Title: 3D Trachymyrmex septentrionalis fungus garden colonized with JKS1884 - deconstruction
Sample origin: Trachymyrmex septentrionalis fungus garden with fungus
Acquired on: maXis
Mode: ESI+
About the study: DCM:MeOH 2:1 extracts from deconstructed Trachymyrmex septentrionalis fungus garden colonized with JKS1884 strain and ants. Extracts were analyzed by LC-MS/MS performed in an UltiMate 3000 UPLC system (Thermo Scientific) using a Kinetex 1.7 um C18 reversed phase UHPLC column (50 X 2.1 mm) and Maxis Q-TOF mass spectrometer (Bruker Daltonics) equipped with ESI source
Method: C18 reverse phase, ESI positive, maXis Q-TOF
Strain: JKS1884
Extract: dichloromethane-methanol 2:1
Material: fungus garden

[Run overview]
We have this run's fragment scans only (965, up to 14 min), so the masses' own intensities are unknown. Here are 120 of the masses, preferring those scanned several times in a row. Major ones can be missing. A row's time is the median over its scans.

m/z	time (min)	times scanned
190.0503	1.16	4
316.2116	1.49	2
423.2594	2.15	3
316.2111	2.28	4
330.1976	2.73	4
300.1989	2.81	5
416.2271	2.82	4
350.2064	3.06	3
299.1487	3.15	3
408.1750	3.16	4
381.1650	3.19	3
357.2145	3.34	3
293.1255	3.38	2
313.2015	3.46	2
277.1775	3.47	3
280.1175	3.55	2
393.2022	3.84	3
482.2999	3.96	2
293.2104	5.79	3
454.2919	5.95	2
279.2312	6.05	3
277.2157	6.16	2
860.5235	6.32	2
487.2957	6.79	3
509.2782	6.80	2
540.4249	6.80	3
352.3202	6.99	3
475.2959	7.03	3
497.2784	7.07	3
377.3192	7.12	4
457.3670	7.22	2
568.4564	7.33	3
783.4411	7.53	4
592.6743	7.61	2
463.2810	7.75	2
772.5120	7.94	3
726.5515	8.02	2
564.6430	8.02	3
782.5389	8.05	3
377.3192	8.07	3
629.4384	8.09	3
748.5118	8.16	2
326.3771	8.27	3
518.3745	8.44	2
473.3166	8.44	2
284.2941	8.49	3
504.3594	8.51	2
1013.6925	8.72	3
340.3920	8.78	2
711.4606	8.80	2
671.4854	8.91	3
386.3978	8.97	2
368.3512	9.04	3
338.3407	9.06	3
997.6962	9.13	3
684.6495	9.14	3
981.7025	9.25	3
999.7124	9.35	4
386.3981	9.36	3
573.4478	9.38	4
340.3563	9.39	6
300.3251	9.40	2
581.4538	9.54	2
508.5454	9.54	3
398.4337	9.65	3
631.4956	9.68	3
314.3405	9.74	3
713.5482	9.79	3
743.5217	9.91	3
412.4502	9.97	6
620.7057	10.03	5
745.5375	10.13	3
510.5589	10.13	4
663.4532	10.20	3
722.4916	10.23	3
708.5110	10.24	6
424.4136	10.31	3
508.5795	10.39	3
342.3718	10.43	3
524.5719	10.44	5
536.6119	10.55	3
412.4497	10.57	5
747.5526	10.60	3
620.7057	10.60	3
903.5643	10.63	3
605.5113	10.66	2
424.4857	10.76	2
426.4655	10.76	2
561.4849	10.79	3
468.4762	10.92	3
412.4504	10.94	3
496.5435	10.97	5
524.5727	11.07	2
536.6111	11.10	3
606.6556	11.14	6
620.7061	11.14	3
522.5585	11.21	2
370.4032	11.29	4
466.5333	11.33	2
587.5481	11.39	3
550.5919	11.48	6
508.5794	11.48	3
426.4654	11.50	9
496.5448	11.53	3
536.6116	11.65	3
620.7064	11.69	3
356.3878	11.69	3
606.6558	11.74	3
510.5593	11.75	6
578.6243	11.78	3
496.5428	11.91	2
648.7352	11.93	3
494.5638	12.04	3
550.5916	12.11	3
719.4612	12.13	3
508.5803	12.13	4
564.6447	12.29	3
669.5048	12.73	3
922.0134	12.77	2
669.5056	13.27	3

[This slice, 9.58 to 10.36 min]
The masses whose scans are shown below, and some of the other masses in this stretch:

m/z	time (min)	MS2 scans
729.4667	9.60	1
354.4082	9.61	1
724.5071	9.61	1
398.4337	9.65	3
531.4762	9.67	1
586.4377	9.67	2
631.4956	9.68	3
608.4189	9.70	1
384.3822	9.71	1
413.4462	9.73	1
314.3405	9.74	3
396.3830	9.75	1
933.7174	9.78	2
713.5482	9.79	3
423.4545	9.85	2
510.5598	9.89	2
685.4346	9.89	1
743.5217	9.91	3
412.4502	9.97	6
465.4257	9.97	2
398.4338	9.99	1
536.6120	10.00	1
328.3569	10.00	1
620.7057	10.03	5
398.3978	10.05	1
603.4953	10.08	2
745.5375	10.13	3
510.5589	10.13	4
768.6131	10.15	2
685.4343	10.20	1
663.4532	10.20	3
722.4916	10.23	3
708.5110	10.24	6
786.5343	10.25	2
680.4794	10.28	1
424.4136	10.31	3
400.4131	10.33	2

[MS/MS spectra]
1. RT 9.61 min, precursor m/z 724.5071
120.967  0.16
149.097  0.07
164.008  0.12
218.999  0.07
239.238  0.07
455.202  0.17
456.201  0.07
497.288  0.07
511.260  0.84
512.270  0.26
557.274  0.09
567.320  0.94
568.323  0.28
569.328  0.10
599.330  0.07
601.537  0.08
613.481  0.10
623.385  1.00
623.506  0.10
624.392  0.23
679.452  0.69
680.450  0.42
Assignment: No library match. Formula: undetermined. Precursor loses C2H7N to 679.452. Low-mass fragments fit 149.097 C10H13O+.

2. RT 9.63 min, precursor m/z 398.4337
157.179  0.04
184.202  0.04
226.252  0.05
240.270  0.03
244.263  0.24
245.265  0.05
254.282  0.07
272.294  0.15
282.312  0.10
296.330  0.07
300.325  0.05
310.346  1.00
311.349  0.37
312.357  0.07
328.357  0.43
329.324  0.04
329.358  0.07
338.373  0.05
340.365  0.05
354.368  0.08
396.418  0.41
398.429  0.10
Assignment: Ion formula probably C26H56NO+. This scan alone may not settle the call. Estimated probability 0.81.
Fragment ions: 328.357 = C21H46NO+ loss of C5H10; 310.346 = C21H44N+ loss of C5H12O; 296.330 = C20H42N+ loss of C6H14O; 272.294 = C17H38NO+ loss of C9H18; 244.263 = C15H34NO+ loss of C11H22

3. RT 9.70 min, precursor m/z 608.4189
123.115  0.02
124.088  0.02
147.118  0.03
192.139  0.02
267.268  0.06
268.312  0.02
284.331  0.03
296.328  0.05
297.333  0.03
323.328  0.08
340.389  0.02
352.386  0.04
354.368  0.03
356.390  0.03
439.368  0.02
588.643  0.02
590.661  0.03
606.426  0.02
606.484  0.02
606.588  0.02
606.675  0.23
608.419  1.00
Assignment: Ion formula probably C36H60NNaO3P+. This ion alone may not settle the call.

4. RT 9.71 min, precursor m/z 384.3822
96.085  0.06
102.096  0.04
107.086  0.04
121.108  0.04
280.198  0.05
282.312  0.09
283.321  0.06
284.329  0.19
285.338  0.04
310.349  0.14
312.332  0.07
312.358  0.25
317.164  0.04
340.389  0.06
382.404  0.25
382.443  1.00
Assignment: Composition C24H50NO2+; not identified further. This scan alone may not settle the call. Some main peaks are unassigned, so the spectrum may be mixed.

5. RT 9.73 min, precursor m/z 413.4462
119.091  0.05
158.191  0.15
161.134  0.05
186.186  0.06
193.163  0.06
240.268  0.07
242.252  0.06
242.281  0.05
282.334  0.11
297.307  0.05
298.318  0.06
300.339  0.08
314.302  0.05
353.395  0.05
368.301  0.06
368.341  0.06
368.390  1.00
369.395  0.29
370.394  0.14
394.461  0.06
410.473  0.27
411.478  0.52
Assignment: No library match. Formula: undetermined. Precursor loses C2H7N to 368.390. Low-mass fragments fit 158.191 C10H24N+.

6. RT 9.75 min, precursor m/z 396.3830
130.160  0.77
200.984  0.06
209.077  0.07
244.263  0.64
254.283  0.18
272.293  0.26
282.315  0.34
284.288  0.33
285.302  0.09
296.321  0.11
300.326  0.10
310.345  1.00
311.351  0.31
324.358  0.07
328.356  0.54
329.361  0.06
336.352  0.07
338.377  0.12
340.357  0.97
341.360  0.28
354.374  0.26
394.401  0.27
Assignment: Ion formula probably C25H50NO2+. This scan alone may not settle the call.

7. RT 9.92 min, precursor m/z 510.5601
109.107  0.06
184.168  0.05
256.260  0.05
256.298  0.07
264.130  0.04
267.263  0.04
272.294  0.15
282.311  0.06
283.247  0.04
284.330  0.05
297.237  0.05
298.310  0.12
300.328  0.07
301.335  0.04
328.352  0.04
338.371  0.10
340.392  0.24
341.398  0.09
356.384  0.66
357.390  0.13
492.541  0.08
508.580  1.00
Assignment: Ion formula probably C34H72NO+. This scan alone may not settle the call. Some main peaks are unassigned, so the spectrum may be mixed.

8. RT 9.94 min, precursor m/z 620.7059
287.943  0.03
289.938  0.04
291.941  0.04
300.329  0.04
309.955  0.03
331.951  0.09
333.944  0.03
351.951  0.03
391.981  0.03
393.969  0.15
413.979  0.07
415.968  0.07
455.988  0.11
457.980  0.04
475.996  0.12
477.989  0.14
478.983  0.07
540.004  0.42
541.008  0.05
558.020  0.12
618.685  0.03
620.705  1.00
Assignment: Reads as inorganic or metal-containing ion. Estimated probability 0.80.

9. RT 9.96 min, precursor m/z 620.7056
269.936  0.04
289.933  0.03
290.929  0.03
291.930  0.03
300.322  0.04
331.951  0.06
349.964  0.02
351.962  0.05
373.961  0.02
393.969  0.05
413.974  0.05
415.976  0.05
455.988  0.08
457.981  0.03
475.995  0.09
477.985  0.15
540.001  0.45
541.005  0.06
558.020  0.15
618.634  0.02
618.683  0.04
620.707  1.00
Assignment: Reads as inorganic or metal-containing ion. Estimated probability 0.80.

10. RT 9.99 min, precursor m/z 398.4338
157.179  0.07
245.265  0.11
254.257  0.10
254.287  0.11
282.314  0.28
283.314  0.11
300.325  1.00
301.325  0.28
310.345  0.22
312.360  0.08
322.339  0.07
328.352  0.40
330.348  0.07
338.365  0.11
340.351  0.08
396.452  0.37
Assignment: Ion formula probably C26H56NO+. This scan alone may not settle the call. Some main peaks are unassigned, so the spectrum may be mixed.

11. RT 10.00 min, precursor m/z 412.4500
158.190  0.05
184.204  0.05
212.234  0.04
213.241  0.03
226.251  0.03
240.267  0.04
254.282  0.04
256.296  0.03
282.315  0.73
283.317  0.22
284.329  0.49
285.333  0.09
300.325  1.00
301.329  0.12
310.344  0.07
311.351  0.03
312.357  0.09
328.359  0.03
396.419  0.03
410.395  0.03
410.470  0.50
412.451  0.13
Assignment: C27H58NO+; most likely C27H58NO as [M]+. No structure assigned. Estimated probability 0.84. Class: Organonitrogen compounds. This scan alone may not settle the call.
Fragment ions: 412.451 = C27H58NO+ precursor; 300.325 = C19H42NO+ loss of C8H16; 282.315 = C19H40N+ loss of C8H18O; 158.190 = C10H24N+

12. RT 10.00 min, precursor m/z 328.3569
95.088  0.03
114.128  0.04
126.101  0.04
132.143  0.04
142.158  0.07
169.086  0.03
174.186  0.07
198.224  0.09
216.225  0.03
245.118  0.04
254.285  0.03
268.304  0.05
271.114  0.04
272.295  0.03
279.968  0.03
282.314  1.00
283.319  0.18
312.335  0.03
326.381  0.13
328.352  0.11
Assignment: Composition C21H46NO+; not identified further. This scan alone may not settle the call.

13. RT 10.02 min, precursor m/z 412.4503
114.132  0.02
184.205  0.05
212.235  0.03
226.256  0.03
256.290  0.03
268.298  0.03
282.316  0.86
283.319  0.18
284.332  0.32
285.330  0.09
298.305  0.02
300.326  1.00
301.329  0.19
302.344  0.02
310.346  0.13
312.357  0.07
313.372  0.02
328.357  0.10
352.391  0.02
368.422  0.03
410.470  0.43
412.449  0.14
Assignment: C27H58NO+; most likely C27H58NO as [M]+. No structure assigned. This scan alone may not settle the call. Estimated probability 0.85.
Fragment ions: 412.449 = C27H58NO+ precursor; 328.357 = C21H46NO+ loss of C6H12; 300.326 = C19H42NO+ loss of C8H16; 284.332 = C19H42N+ loss of C8H16O; 282.316 = C19H40N+ loss of C8H18O

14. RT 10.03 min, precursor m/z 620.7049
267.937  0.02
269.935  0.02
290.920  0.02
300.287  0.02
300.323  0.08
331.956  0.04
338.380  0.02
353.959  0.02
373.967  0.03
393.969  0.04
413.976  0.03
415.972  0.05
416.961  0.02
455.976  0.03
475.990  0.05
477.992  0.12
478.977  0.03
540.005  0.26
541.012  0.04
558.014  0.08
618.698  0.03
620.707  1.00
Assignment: Reads as inorganic or metal-containing ion. Estimated probability 0.80.

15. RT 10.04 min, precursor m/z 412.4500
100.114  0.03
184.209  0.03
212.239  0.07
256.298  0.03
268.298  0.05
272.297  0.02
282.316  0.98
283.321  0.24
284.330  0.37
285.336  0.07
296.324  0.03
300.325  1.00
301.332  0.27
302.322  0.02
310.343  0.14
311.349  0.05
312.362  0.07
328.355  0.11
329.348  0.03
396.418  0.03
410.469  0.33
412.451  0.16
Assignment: C27H58NO+; most likely C27H58NO as [M]+. No structure assigned. This scan alone may not settle the call. Estimated probability 0.84.
Fragment ions: 412.451 = C27H58NO+ precursor; 312.362 = C21H46N+ loss of C6H12O; 300.325 = C19H42NO+ loss of C8H16; 282.316 = C19H40N+ loss of C8H18O

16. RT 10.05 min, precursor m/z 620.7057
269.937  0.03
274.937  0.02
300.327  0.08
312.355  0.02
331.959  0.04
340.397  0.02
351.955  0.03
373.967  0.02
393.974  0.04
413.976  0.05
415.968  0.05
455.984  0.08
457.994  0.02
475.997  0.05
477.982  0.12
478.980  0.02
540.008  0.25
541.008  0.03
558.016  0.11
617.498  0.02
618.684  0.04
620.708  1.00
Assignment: Reads as inorganic or metal-containing ion. Estimated probability 0.80.

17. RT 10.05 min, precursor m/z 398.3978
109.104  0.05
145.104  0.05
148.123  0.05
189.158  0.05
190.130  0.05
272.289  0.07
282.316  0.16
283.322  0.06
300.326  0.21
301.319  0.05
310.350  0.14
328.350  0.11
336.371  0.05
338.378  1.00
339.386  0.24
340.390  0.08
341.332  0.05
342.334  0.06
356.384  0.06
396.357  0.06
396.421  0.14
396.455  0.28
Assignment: Ion formula probably C25H52NO2+. This scan alone may not settle the call. Estimated probability 0.85.
Fragment ions: 338.378 = C23H48N+ loss of C2H4O2; 300.326 = C19H42NO+ loss of C6H10O; 282.316 = C19H40N+ loss of C6H12O2

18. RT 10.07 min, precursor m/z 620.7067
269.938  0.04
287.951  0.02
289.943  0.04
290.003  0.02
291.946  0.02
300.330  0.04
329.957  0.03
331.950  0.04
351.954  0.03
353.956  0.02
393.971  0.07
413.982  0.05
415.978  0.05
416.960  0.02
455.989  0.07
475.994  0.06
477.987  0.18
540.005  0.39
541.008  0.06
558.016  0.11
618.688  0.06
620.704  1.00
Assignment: Reads as inorganic or metal-containing ion. Estimated probability 0.80.

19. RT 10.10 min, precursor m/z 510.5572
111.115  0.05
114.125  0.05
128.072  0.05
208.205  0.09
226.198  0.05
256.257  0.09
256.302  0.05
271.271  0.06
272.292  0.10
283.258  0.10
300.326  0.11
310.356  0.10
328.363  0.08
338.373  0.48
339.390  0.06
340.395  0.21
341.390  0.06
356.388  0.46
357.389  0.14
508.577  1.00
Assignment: Ion formula probably C34H72NO+. This scan alone may not settle the call. Some main peaks are unassigned, so the spectrum may be mixed.

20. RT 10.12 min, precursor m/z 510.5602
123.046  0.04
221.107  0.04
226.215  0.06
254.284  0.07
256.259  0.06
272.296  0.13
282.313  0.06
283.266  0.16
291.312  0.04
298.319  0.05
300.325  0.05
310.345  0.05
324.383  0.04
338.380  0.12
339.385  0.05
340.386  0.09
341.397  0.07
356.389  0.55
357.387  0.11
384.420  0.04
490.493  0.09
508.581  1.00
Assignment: Ion formula probably C34H72NO+.

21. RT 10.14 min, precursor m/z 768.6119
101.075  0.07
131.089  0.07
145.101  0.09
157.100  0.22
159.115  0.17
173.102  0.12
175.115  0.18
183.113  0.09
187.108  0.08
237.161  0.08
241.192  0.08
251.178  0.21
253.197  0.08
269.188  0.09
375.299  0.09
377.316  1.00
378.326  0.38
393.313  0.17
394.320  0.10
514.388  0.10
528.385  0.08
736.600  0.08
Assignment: Ion formula probably C48H82NO6+.

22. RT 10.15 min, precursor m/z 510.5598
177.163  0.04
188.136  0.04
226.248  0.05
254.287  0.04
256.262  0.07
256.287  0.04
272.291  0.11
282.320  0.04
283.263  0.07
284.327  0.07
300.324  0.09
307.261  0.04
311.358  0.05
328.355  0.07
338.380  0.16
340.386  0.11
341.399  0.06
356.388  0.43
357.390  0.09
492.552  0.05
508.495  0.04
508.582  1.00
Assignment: Ion formula probably C34H72NO+.

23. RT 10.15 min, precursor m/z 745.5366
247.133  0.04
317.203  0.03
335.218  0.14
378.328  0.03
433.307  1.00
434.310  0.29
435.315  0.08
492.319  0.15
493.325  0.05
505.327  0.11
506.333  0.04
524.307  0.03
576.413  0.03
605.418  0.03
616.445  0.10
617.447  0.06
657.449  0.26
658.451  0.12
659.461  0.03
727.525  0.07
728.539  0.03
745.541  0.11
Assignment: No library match. Candidate ion formulas, none certain: C43H73N2O8+, score 0.59. The first would be C43H72N2O8 as [M+H]+. Assuming C43H73N2O8+: assigned product ions: 727.525 C43H71N2O7+, 657.449 C38H61N2O7+, 505.327 C28H45N2O6+, 433.307 C25H41N2O4+, 335.218 C15H31N2O6+.

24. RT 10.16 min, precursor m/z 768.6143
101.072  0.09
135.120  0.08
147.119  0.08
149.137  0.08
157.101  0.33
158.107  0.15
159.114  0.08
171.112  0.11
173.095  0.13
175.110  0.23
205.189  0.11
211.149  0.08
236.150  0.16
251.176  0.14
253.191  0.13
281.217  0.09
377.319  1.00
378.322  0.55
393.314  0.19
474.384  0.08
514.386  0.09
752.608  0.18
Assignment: Ion formula probably C48H82NO6+. This scan alone may not settle the call. Estimated probability 0.80.
Fragment ions: 393.314 = C28H41O+; 378.322 = C20H44NO5+; 377.319 = C28H41+; 236.150 = C10H22NO5+; 211.149 = C16H19+; 157.101 = C12H13+

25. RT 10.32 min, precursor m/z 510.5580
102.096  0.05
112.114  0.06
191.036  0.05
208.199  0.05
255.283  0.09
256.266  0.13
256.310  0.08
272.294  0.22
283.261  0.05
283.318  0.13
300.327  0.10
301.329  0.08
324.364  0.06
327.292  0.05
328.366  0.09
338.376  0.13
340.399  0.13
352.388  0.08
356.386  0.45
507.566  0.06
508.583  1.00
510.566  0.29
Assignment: Ion formula probably C34H72NO+. This scan alone may not settle the call.

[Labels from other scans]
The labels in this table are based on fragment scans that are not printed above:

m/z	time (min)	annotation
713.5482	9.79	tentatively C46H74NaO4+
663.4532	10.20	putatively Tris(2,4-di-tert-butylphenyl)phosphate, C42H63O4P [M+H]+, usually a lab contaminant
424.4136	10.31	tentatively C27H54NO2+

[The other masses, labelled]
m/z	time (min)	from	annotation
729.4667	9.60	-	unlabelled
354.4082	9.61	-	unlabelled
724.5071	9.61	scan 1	unlabelled
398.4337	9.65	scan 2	tentatively C26H56NO+
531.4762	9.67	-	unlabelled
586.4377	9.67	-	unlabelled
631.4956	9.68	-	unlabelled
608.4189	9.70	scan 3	tentatively C36H60NNaO3P+
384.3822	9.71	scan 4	probably C24H50NO2+ (the spectrum may be mixed)
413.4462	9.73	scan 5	unlabelled
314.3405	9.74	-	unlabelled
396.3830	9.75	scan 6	tentatively C25H50NO2+
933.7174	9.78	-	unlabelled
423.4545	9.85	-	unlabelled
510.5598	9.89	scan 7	tentatively C34H72NO+ (the spectrum may be mixed)
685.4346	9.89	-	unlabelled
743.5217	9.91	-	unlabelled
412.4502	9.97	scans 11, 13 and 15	probably C27H58NO [M]+
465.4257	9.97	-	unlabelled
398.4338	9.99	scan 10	tentatively C26H56NO+ (the spectrum may be mixed)
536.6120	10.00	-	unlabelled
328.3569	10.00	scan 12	probably C21H46NO+
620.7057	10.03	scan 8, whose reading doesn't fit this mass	unlabelled
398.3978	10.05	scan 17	tentatively C25H52NO2+
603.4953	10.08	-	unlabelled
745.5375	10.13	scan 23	unlabelled
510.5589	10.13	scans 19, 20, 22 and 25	tentatively C34H72NO+ (the spectrum may be mixed)
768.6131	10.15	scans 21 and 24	tentatively C48H82NO6+
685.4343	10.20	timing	probably [M+Na]+ of the molecule that gives 663.4532 (putatively Tris(2,4-di-tert-butylphenyl)phosphate), usually a lab contaminant
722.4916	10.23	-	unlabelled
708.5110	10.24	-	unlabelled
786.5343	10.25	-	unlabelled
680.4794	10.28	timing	probably [M+NH4]+ of the molecule that gives 663.4532 (putatively Tris(2,4-di-tert-butylphenyl)phosphate), usually a lab contaminant
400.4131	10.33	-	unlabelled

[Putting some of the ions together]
- At 10.20 min, 3 masses probably come from one molecule, putatively Tris(2,4-di-tert-butylphenyl)phosphate (C42H63O4P), usually a lab contaminant: 663.4532 [M+H]+, 685.4343 [M+Na]+ and 680.4794 [M+NH4]+.